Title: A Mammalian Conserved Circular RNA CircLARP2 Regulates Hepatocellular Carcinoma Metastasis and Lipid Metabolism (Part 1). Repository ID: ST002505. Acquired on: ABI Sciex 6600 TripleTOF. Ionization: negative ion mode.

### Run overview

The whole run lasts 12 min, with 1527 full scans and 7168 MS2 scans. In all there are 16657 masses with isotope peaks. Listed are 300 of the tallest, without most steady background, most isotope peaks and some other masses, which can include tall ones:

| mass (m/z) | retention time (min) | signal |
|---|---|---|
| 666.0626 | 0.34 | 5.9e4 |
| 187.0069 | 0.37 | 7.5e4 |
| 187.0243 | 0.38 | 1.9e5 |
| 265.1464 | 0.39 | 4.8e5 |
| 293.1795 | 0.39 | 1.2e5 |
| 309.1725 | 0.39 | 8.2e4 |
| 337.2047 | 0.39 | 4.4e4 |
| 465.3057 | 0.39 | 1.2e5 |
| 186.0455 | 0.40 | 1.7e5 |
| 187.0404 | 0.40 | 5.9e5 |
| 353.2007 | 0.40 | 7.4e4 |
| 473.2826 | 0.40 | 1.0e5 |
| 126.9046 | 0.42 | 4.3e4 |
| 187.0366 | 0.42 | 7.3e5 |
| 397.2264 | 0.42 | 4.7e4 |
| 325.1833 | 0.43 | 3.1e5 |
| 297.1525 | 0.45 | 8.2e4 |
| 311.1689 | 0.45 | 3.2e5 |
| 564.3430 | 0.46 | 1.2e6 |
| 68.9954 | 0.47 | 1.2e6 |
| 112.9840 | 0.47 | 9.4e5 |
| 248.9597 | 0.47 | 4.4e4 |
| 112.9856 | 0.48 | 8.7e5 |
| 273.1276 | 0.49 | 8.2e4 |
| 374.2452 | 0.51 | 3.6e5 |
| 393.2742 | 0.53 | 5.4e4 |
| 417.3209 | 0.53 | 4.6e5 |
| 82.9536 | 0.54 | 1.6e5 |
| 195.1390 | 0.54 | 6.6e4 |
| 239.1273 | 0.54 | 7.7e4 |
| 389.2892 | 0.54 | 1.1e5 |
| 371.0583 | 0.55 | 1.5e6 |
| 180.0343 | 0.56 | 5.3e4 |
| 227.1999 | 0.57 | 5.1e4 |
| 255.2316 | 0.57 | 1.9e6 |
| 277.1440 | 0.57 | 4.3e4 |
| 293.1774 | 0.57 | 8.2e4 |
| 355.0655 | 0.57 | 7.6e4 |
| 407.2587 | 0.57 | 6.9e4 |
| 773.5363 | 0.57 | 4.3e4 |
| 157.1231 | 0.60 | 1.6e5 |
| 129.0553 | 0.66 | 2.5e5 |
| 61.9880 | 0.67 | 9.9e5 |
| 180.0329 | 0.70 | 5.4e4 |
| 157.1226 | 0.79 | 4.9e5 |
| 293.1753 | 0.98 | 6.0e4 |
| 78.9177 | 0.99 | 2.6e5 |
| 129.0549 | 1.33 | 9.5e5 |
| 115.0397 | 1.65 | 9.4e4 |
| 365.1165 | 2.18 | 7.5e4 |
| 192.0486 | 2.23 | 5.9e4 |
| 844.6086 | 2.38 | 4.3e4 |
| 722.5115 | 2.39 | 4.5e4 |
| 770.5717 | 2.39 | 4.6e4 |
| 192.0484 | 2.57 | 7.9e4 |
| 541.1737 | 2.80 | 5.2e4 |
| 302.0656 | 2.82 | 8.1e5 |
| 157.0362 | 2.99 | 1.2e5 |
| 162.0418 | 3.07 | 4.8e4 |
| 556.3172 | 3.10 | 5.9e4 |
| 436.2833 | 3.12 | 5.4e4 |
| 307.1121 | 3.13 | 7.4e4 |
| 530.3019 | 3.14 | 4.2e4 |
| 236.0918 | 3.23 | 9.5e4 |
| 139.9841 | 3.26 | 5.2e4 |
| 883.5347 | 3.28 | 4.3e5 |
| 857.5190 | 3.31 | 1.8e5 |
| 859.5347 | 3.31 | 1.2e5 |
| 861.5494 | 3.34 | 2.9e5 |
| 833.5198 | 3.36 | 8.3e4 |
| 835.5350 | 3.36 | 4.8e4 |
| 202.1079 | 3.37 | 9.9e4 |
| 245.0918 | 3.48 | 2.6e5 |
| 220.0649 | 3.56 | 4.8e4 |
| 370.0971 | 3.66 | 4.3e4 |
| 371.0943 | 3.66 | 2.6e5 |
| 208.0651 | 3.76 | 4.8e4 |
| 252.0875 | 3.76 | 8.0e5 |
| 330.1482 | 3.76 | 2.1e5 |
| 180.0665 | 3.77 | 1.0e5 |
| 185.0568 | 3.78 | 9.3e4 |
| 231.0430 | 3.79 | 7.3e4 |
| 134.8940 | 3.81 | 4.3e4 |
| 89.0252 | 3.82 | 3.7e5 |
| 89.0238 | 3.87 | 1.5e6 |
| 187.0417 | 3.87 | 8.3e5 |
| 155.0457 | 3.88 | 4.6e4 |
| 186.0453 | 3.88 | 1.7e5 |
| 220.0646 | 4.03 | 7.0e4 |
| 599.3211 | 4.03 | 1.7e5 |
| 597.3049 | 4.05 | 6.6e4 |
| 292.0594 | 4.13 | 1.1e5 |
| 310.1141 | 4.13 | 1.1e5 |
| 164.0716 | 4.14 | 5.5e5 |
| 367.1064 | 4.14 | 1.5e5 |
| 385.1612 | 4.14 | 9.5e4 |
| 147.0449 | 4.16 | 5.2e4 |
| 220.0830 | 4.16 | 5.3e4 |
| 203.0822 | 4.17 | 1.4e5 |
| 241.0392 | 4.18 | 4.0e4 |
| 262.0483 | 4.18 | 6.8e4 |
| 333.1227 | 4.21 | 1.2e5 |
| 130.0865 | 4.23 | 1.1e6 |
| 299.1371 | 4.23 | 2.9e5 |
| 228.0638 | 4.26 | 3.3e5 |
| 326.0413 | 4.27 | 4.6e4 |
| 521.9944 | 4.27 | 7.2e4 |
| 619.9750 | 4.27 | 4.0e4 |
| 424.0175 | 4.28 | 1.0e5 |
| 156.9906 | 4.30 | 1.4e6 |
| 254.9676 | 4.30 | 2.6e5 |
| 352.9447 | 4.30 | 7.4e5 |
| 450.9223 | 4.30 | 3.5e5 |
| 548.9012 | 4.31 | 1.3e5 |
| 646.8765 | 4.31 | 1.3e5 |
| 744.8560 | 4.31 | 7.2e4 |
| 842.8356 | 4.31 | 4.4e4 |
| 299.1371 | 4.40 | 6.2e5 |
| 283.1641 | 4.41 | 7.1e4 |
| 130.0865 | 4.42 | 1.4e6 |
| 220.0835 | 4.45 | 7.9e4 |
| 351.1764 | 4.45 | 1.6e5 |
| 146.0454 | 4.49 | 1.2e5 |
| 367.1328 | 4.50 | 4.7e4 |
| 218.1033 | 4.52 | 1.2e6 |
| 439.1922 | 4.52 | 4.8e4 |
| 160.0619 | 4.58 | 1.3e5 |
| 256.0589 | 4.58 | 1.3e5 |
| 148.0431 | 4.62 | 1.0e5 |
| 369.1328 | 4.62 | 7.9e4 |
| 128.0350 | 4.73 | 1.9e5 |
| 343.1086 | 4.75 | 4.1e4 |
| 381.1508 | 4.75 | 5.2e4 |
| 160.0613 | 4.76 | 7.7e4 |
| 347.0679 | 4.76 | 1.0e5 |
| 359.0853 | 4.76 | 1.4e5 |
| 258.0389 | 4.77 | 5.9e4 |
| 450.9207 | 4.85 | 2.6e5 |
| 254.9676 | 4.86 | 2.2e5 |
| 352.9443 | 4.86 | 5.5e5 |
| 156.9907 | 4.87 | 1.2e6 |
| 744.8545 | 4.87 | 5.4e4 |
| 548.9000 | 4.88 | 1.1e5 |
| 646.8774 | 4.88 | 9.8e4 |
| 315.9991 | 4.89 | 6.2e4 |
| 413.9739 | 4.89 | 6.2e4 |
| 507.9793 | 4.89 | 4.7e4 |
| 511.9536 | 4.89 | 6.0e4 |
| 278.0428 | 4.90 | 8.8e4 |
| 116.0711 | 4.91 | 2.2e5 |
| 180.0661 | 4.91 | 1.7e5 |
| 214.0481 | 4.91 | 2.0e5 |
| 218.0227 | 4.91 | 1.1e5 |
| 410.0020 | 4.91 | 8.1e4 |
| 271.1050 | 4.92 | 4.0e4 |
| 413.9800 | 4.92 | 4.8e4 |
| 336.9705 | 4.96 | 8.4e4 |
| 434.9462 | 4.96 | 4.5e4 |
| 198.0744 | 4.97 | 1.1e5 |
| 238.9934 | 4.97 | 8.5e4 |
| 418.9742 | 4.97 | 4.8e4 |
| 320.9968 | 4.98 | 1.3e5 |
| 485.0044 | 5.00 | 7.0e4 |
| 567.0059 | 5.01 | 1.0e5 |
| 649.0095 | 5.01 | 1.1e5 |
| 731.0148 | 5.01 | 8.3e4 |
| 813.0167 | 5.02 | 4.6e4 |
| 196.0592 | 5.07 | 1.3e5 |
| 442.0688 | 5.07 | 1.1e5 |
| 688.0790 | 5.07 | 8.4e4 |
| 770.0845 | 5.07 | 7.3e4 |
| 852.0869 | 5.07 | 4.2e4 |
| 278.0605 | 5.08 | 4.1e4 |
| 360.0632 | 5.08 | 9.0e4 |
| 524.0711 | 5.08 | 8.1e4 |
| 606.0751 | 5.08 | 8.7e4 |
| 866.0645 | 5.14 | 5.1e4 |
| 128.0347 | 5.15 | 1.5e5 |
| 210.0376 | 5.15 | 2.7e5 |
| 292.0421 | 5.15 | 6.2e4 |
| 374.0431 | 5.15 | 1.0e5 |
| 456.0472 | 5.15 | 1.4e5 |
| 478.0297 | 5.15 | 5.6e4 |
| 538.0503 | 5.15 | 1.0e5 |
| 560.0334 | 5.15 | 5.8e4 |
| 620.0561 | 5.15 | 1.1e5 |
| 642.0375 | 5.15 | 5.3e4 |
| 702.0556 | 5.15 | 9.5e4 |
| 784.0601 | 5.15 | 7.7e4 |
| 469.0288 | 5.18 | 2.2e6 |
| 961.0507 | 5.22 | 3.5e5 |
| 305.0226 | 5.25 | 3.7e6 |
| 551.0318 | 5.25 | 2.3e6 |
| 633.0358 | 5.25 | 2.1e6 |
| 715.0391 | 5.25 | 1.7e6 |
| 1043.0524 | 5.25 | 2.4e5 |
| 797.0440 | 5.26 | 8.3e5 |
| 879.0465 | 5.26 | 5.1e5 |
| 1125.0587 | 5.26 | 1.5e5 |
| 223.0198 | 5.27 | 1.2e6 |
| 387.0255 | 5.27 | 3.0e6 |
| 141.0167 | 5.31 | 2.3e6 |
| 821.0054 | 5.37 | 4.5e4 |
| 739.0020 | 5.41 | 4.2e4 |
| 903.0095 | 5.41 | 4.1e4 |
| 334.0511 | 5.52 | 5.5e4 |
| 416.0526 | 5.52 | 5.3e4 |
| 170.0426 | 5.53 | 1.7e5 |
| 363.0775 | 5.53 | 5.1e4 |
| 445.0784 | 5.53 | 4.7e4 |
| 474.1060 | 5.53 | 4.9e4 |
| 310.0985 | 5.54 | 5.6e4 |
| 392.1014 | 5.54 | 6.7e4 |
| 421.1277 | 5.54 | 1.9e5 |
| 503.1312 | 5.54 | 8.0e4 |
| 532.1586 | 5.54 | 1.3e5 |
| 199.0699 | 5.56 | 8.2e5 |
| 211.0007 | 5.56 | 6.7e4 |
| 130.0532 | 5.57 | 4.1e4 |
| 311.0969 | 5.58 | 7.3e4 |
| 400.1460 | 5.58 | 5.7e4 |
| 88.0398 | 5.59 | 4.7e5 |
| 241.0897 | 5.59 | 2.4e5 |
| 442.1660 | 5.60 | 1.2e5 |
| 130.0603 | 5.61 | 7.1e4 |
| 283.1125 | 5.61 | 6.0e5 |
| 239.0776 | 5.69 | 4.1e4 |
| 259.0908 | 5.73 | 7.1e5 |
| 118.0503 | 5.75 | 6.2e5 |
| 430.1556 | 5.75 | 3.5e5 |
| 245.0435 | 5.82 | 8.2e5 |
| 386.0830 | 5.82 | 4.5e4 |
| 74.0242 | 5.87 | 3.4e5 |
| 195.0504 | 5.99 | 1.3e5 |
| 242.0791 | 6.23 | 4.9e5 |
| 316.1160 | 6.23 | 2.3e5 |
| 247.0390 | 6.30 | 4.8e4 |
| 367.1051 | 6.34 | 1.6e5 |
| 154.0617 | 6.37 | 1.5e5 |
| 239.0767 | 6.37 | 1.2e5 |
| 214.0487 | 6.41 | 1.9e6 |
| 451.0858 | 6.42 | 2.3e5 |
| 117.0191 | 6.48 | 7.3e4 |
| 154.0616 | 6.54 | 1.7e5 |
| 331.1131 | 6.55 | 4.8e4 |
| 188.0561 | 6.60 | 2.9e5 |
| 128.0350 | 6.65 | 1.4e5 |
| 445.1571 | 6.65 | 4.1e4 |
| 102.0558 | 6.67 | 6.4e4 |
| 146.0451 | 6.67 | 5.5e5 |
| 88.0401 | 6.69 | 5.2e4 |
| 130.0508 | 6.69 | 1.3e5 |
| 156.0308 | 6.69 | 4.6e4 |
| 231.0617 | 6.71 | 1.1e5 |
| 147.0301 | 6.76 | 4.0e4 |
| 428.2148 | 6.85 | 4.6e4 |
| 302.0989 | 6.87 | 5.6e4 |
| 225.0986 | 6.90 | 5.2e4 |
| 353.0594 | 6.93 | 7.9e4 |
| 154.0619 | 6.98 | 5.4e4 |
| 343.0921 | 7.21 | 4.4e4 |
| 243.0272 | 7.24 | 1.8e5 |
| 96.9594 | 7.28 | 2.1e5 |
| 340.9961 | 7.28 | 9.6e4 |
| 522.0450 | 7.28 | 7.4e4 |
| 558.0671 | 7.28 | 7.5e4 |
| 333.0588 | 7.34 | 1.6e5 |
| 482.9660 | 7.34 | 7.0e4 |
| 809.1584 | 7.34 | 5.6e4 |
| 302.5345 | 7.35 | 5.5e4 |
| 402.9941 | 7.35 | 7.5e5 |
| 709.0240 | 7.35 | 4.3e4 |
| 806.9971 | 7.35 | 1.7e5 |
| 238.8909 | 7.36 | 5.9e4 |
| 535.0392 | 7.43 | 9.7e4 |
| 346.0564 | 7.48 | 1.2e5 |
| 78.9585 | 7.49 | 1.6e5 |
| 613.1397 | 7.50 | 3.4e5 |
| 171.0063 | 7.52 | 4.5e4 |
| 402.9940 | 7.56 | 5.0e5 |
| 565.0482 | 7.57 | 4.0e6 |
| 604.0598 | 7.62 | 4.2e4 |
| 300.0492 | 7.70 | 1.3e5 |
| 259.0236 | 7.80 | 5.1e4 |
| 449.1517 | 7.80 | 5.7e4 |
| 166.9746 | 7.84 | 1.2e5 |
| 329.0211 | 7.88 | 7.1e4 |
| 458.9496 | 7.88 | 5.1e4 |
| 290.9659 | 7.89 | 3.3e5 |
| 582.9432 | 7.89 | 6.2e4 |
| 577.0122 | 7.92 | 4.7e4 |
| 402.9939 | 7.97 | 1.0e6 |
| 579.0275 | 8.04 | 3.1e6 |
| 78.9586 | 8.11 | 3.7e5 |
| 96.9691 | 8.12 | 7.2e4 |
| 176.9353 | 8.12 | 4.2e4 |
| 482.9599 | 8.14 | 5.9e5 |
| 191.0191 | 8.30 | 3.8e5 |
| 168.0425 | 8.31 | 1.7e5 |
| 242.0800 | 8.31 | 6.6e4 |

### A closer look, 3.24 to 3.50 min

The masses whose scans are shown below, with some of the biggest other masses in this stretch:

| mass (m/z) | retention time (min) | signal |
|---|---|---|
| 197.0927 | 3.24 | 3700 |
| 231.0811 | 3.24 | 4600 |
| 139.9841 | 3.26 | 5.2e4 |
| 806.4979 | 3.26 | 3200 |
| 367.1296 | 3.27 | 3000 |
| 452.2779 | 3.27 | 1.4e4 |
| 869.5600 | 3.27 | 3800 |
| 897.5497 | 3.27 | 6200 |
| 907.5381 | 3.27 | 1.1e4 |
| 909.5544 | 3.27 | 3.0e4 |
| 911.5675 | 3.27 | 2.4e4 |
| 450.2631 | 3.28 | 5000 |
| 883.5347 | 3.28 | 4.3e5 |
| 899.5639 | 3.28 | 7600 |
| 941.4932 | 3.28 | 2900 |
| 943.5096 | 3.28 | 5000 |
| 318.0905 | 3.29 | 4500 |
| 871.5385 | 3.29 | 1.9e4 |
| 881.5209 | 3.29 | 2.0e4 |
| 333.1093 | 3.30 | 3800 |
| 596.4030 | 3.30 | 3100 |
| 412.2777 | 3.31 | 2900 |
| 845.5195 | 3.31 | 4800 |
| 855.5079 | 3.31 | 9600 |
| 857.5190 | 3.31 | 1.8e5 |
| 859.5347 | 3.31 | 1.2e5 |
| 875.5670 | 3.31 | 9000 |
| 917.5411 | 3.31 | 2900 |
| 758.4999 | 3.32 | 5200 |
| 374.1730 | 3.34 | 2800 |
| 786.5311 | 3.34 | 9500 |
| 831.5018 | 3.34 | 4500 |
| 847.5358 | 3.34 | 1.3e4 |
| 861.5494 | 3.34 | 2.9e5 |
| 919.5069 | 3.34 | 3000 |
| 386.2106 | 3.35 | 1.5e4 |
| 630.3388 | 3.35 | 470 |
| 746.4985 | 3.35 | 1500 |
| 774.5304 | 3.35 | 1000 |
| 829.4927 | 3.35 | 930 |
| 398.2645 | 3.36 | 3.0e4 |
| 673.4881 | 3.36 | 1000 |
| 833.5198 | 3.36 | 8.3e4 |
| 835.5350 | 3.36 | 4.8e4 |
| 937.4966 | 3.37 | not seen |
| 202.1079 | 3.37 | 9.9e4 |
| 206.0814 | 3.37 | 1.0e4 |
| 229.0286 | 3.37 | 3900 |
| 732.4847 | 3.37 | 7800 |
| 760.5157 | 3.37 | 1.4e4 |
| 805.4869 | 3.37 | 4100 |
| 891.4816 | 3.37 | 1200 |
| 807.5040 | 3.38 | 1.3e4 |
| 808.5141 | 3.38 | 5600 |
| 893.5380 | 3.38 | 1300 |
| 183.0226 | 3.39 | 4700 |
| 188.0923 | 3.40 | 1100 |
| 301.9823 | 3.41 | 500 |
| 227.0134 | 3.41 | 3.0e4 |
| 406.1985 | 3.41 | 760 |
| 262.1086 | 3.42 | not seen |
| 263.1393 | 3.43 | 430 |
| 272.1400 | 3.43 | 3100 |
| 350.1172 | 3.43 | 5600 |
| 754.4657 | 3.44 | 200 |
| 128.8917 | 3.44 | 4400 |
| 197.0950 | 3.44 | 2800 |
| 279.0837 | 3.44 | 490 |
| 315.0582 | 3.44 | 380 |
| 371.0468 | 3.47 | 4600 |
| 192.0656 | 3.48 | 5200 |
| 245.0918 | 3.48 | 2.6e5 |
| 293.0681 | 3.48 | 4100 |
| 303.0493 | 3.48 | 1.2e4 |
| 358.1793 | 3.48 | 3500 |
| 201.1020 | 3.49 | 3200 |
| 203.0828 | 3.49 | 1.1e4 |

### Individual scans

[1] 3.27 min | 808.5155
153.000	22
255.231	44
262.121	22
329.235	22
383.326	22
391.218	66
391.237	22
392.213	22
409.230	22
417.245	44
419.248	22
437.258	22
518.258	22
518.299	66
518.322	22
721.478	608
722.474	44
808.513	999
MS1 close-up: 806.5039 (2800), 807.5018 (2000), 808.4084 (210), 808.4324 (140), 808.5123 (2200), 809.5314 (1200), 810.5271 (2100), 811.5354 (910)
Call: Likely formula C44H76NO10P ([M-H]-, ion C44H75NO10P-). (p = 0.98).
Peaks:
  808.513 C44H75NO10P- precursor
  722.474 C40H69NO8P- (C4H6O2 lost)
  721.478 C41H70O8P- (C3H5NO2 lost)
  417.245 C28H33O3-
  255.231 C16H31O2-

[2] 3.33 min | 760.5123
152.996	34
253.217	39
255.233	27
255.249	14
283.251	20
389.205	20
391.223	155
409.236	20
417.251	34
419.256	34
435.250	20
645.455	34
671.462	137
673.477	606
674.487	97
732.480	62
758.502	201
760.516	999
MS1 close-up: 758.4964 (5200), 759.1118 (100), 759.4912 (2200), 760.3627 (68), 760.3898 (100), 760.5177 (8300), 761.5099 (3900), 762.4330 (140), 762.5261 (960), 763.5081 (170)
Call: The ion is C40H75NO10P-. This scan alone may not settle the call.

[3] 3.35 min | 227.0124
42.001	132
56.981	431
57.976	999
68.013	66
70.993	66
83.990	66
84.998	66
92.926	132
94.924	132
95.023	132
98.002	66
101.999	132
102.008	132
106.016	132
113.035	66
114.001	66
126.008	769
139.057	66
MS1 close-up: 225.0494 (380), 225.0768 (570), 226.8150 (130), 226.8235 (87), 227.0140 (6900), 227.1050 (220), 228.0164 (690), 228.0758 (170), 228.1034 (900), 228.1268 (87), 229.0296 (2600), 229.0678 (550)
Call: Candidate ion formulas, none certain: C8H7N2O4S-, score 0.63. Top candidate: [M-H]- of C8H8N2O4S. If C8H7N2O4S-: fragments: 114.001 C4H4NOS-, 113.035 C4H5N2O2-, 106.016 C2H4NO4-, 83.990 C3H2NS-, 68.013 C3H2NO-, 57.976 CNS-, 56.981 C2HS-.

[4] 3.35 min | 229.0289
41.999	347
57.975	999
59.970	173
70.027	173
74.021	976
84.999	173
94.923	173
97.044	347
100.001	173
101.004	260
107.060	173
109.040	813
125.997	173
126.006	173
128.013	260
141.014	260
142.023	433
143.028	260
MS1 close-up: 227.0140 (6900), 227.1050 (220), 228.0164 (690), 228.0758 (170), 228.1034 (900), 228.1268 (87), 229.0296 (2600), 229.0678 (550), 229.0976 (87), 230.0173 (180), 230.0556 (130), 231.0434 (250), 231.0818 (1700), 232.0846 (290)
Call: Best ion formula, uncertain: C8H9N2O4S-. (p = 0.59).
Peaks:
  143.028 C5H7N2OS- (C3H2O3 lost)
  141.014 C5H5N2OS- (C3H4O3 lost)
  109.040 C5H5N2O- (C3H4O3S lost)
  57.975 CNS- (C7H9NO4 lost)
  41.999 CNO- (C7H9NO3S lost)

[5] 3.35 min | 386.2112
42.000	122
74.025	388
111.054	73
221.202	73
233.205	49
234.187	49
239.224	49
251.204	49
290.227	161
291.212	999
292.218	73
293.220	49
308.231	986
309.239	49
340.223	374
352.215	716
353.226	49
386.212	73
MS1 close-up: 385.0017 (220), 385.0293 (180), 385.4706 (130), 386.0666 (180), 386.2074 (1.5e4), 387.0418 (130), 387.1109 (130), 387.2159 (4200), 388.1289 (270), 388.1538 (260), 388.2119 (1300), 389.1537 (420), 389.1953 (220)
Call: Best ion formula, uncertain: C18H32N3O4S-. This scan alone may not settle the call.

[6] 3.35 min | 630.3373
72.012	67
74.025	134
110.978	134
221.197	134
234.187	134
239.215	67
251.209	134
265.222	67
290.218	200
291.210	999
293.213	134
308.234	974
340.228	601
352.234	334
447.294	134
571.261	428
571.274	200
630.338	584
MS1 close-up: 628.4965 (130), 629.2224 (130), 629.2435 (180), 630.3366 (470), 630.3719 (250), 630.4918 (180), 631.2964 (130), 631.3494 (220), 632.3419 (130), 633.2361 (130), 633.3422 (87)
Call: Mass differences fit C3H9N to 571.261. Small ions: 74.025 C2H4NO2-. The spectrum may be mixed.

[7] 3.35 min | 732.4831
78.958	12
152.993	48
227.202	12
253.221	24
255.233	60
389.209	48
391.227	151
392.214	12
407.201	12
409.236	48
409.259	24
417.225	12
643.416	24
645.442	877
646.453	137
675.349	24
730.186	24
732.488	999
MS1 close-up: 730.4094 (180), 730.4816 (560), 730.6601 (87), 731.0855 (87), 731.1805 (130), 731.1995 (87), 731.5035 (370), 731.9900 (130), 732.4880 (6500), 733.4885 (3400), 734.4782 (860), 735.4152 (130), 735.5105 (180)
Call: Appears at about the same time as scan 2, whose fragments include this mass, so it may be a piece broken off in the ion source. From this scan alone: The ion is C38H71NO10P-.

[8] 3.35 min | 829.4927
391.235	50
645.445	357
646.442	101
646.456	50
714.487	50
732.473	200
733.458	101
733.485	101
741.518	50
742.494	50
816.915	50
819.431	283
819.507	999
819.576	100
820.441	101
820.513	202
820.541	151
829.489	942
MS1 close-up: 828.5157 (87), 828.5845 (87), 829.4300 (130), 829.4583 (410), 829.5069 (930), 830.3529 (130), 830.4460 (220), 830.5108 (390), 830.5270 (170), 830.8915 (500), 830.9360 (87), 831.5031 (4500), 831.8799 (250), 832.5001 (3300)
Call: Best ion formula, uncertain: C41H75NaO13P-. Another ion of the same compound would help confirm this.

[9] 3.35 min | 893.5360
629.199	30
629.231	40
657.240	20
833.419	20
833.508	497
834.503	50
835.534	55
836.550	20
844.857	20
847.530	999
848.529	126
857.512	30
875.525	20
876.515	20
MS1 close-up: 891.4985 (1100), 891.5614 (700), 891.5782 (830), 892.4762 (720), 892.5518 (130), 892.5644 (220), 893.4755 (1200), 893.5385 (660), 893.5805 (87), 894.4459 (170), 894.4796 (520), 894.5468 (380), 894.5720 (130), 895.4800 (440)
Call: Mass differences fit CH2O2 to 847.530, C2H4O2 to 833.508. The spectrum may be mixed.

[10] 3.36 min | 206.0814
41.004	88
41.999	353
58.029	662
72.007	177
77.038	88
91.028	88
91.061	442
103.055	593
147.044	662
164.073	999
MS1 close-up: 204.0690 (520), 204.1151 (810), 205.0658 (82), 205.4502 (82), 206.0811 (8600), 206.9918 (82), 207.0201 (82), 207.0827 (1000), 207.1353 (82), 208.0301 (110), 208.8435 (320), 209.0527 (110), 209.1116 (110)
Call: Likely formula C11H13NO3 ([M-H]-, ion C11H12NO3-). Much of the strong signal is not assigned to this ion.

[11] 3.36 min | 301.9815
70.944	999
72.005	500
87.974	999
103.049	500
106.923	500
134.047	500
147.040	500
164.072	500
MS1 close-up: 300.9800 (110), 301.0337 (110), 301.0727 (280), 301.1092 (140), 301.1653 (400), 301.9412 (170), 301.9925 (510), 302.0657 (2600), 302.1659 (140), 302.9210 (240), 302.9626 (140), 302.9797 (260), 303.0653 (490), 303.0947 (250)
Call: Reads as inorganic or metal-containing ion. This scan alone may not settle the call. (p = 0.53)

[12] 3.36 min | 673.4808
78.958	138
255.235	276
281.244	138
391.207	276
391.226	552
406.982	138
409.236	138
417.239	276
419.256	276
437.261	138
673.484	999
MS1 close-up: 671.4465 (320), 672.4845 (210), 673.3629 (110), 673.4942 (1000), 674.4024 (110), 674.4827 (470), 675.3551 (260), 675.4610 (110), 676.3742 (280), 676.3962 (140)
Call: Likely formula C37H71O8P ([M-H]-, ion C37H70O8P-). (p = 0.97).
Peaks:
  673.484 C37H70O8P- precursor
  419.256 C21H40O6P-
  417.239 C21H38O6P-
  409.236 C19H38O7P-
  391.226 C19H36O6P-
  78.958 O3P-

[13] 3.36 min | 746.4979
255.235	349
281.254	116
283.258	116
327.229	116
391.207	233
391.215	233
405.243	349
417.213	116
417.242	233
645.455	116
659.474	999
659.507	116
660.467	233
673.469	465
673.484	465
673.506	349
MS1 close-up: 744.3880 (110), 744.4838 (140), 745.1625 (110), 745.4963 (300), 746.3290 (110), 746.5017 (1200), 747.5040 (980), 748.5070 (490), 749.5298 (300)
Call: Best ion formula, uncertain: C39H73NO10P-. (p = 0.80).
Peaks:
  417.242 C21H38O6P-
  327.229 C15H36O5P-

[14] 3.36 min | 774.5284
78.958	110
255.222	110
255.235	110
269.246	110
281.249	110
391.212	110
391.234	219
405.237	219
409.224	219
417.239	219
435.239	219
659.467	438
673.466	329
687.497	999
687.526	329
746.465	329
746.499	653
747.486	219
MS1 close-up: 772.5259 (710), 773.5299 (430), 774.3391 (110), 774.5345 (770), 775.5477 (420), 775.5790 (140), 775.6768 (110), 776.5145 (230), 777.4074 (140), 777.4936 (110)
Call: Likely the lipid PS 35:1 (C41H78NO10P, [M-H]-). (p = 0.75).
Peaks:
  746.499 C39H73NO10P- (C2H4 lost)
  687.497 C38H72O8P- (C3H5NO2 lost)
  659.467 C36H68O8P- (C5H9NO2 lost)
  417.239 C21H38O6P-
  409.224 C22H33O7-
  281.249 C18H33O2-
  269.246 C17H33O2-
  78.958 O3P-

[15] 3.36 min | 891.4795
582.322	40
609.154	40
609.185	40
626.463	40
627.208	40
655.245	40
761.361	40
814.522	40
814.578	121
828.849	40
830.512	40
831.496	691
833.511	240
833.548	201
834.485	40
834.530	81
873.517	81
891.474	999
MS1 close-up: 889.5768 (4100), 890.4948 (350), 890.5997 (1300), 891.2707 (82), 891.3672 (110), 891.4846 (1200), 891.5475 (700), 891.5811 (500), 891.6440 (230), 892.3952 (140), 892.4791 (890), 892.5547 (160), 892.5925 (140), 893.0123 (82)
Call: Best ion formula, uncertain: C45H77ClO13P-. Another ion of the same compound would help confirm this. The spectrum may be mixed.

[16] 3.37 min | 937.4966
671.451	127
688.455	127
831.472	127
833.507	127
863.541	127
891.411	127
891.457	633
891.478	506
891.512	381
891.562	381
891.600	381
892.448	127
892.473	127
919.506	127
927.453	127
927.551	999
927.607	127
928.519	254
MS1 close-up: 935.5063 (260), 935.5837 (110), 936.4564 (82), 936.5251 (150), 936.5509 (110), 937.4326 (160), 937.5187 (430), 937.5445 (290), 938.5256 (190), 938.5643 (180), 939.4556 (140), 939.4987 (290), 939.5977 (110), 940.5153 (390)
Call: Mass differences fit CH3NO to 892.473, C2H6O to 891.457.

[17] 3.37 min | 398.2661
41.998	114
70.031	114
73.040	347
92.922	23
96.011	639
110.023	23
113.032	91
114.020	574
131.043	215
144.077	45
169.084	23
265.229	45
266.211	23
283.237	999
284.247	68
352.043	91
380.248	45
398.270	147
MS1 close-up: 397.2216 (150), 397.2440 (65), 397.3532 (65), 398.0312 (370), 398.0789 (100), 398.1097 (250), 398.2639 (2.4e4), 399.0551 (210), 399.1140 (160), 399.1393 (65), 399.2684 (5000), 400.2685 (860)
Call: The ion is C20H36N3O5-. (p = 1.00). Likely class: Carboxylic acids and derivatives.
Peaks:
  398.270 C20H36N3O5- precursor
  283.237 C16H31N2O2- (C4H5NO3 lost)
  265.229 C16H29N2O- (C4H7NO4 lost)
  144.077 C5H10N3O2-
  114.020 C4H4NO3-
  73.040 C2H5N2O-
  41.998 CNO-

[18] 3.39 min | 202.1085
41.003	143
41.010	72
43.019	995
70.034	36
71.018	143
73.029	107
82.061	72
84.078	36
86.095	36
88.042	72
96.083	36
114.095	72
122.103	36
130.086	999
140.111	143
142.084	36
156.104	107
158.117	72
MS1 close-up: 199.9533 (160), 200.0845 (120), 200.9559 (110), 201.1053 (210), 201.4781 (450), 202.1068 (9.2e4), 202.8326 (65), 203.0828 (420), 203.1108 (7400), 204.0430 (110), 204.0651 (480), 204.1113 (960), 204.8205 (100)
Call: The ion is C9H16NO4-. (p = 1.00). Likely class: Carboxylic acids and derivatives.
Peaks:
  158.117 C8H16NO2- (CO2 lost)
  156.104 C8H14NO2- (CH2O2 lost)
  130.086 C6H12NO2- (C3H4O2 lost)
  88.042 C3H6NO2- (C6H10O2 lost)
  73.029 C3H5O2- (C6H11NO2 lost)
  43.019 C2H3O- (C7H13NO3 lost)
  41.003 C2HO- (C7H15NO3 lost)

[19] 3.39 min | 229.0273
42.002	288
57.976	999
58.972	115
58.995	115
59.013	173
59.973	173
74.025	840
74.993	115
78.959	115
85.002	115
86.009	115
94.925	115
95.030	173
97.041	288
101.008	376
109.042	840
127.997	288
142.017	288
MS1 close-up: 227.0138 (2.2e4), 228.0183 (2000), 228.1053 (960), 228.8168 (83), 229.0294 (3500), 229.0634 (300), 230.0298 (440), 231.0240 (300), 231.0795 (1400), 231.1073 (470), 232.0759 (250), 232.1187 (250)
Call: Best ion formula, uncertain: C8H9N2O4S-. This scan alone may not settle the call. (p = 0.86).
Peaks:
  109.042 C5H5N2O- (C3H4O3S lost)
  97.041 C4H5N2O- (C4H4O3S lost)
  74.025 C2H4NO2- (C6H5NO2S lost)
  59.013 C2H3O2- (C6H6N2O2S lost)
  57.976 CNS- (C7H9NO4 lost)

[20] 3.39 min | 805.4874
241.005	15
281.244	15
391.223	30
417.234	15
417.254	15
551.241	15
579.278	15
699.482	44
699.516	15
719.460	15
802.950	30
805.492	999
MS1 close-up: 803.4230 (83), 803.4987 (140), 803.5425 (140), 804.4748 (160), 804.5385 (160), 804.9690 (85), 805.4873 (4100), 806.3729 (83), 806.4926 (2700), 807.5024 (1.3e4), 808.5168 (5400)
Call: Best ion formula, uncertain: C41H74O13P-. This scan alone may not settle the call.

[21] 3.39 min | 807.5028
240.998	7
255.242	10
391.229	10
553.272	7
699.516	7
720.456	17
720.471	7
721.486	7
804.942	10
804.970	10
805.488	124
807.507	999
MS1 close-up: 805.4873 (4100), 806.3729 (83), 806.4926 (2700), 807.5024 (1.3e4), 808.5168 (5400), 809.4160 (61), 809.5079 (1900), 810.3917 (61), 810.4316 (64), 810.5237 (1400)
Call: Best ion formula, uncertain: C41H76O13P-. This scan alone may not settle the call.

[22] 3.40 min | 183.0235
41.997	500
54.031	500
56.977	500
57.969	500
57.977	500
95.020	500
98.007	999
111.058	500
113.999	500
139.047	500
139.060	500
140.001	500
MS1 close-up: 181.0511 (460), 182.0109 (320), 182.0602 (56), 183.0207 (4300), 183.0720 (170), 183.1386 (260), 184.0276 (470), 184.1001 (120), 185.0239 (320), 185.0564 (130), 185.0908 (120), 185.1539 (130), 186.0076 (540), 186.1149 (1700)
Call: Best ion formula, uncertain: C7H7N2O2S-. Another ion of the same compound would help confirm this. Much of the strong signal is not assigned to this ion.

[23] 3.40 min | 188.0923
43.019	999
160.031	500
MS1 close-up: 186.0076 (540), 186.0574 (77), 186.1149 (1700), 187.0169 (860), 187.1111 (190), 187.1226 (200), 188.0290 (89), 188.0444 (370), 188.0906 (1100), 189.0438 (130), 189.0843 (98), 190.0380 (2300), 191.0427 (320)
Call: The ion is C8H14NO4-. (p = 0.98). Likely class: Carboxylic acids and derivatives. This scan alone may not settle the call.
Peaks:
  43.019 C2H3O- (C6H11NO3 lost)

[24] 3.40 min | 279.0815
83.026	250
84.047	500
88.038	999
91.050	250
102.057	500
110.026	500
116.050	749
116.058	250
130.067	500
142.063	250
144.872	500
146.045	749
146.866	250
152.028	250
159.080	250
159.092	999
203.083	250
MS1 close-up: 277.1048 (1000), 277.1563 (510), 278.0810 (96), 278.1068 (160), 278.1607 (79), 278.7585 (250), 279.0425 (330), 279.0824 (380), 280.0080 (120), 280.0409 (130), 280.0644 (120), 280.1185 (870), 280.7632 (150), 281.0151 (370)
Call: Small ions: 130.067 C9H8N-, 110.026 C5H4NO2-, 102.057 C4H8NO2-, 83.026 C3H3N2O-. The spectrum may be mixed.

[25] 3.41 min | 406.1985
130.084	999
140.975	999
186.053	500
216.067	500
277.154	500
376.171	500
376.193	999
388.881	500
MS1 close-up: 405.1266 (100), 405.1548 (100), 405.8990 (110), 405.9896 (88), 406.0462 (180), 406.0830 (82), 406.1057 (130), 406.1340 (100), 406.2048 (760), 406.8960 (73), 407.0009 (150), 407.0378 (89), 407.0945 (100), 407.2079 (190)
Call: Likely formula C20H29N3O6 ([M-H]-, ion C20H28N3O6-).

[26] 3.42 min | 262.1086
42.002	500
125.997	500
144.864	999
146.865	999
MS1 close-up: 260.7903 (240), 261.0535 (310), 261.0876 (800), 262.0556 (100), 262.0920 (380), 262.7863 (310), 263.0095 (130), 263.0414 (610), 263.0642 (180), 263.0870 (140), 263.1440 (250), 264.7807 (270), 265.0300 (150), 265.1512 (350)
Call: Best ion formula, uncertain: C14H16NO4-. Much of the strong signal is not assigned to this ion.

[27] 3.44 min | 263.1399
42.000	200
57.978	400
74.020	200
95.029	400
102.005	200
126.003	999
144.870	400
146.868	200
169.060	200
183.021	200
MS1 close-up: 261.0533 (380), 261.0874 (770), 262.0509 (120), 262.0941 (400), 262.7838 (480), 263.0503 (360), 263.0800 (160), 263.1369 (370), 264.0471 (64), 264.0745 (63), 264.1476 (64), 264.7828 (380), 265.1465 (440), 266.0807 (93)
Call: The ion is C14H19N2O3-. This scan alone may not settle the call. Much of the strong signal is not assigned to this ion.

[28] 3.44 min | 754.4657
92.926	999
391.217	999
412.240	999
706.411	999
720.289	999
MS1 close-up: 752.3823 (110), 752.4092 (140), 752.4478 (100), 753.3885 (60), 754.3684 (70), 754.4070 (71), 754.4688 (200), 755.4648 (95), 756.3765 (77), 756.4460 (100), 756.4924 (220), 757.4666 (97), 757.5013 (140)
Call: The ion is C38H70NNaO10P-. Another ion of the same compound would help confirm this. (p = 0.92) The spectrum may be mixed.

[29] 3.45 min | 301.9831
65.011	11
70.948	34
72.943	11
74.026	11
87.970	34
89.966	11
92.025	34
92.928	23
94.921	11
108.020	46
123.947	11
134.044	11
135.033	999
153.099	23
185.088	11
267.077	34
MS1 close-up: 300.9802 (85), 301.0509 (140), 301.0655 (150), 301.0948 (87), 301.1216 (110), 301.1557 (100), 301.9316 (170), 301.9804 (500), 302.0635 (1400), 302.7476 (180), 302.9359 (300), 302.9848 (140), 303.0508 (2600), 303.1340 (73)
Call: Reads as inorganic or metal-containing ion. This scan alone may not settle the call. (p = 0.78) The spectrum may be mixed.

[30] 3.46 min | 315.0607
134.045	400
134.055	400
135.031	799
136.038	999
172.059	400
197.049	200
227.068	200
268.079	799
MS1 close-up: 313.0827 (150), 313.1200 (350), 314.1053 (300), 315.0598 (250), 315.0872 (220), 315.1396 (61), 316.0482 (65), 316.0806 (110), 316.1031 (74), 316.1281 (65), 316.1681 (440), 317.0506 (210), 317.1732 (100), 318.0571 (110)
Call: Best ion formula, uncertain: C9H16ClN2O8-. Another ion of the same compound would help confirm this. (p = 0.81) The spectrum may be mixed.
Peaks:
  135.031 C4H8ClN2O- (C5H8O7 lost)
  134.045 C4H8NO4- (C5H8ClNO4 lost)

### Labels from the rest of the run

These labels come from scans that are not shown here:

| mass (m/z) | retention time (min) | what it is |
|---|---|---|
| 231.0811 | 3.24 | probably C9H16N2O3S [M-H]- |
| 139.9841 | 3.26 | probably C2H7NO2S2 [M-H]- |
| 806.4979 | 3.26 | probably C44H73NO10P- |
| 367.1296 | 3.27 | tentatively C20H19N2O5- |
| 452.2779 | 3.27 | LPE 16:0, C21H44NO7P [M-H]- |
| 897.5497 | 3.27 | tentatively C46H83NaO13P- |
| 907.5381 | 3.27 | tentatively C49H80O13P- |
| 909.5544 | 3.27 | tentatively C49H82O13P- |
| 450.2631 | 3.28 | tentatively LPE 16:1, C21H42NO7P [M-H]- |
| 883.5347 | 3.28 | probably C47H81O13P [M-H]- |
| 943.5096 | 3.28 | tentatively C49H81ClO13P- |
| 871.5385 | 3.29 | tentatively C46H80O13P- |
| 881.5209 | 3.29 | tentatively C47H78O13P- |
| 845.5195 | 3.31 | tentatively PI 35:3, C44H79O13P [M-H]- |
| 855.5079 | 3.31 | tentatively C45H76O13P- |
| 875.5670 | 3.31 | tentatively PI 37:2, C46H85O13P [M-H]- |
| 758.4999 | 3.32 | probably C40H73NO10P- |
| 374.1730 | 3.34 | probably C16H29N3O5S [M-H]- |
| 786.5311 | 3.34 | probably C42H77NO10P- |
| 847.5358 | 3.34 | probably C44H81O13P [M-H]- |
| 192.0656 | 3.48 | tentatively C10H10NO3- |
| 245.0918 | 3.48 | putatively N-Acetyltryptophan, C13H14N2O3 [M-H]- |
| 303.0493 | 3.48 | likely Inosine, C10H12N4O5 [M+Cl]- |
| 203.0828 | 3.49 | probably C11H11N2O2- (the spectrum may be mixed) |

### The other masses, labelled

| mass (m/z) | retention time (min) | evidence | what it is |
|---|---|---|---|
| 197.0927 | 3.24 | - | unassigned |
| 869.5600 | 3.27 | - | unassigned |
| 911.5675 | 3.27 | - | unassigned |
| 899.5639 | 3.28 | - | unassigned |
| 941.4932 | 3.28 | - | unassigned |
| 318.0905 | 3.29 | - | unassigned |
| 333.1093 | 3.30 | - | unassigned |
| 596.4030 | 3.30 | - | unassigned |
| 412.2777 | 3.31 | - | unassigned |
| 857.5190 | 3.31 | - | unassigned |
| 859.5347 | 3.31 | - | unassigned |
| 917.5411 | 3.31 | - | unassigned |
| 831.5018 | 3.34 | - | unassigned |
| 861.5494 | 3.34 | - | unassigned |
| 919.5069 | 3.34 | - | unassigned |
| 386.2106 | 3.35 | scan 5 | tentatively C18H32N3O4S- |
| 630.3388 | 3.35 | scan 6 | unassigned |
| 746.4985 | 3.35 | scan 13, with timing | C39H73NO10P-, probably an in-source fragment of the molecule that gives 774.5304 (likely PS 35:1) |
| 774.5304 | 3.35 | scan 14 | likely PS 35:1, C41H78NO10P [M-H]- |
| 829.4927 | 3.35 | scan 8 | tentatively C41H75NaO13P- |
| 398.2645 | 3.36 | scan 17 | C20H36N3O5- |
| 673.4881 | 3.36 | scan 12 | probably C37H71O8P [M-H]- |
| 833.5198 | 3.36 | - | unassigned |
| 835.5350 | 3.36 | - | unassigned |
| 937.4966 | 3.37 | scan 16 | unassigned |
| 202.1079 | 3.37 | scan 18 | C9H16NO4- |
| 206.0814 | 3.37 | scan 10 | probably C11H13NO3 [M-H]- (the spectrum may be mixed) |
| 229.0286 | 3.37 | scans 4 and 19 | tentatively C8H9N2O4S- |
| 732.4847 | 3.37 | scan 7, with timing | C38H71NO10P-, probably an in-source fragment of the molecule that gives 760.5157 (C40H75NO10P-) |
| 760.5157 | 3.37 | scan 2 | probably C40H75NO10P- |
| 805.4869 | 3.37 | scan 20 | tentatively C41H74O13P- |
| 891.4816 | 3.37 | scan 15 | tentatively C45H77ClO13P- (the spectrum may be mixed) |
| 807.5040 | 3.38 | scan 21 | tentatively C41H76O13P- |
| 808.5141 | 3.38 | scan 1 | probably C44H76NO10P [M-H]- |
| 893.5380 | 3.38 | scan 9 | unassigned |
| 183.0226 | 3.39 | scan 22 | tentatively C7H7N2O2S- (the spectrum may be mixed) |
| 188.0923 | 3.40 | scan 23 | probably C8H14NO4- |
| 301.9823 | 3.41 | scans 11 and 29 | probably an inorganic or metal-containing ion |
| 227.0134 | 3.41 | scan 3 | unassigned |
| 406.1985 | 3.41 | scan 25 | probably C20H29N3O6 [M-H]- |
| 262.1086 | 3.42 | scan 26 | tentatively C14H16NO4- (the spectrum may be mixed) (not in the survey scan, so doubtful) |
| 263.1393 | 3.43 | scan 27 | probably C14H19N2O3- (the spectrum may be mixed) |
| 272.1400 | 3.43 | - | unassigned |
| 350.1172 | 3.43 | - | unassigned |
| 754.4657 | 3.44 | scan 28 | probably C38H70NNaO10P- (the spectrum may be mixed) |
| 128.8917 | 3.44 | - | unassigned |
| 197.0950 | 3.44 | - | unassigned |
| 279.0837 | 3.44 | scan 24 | unassigned |
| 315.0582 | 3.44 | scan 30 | tentatively C9H16ClN2O8- (the spectrum may be mixed) |
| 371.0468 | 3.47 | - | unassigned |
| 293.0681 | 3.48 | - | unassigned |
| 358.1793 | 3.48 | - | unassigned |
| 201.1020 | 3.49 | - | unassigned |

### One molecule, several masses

- At 3.35 min, 2 masses probably come from one molecule, likely PS 35:1 (C41H78NO10P): 774.5304 [M-H]- and 746.4985 fragment.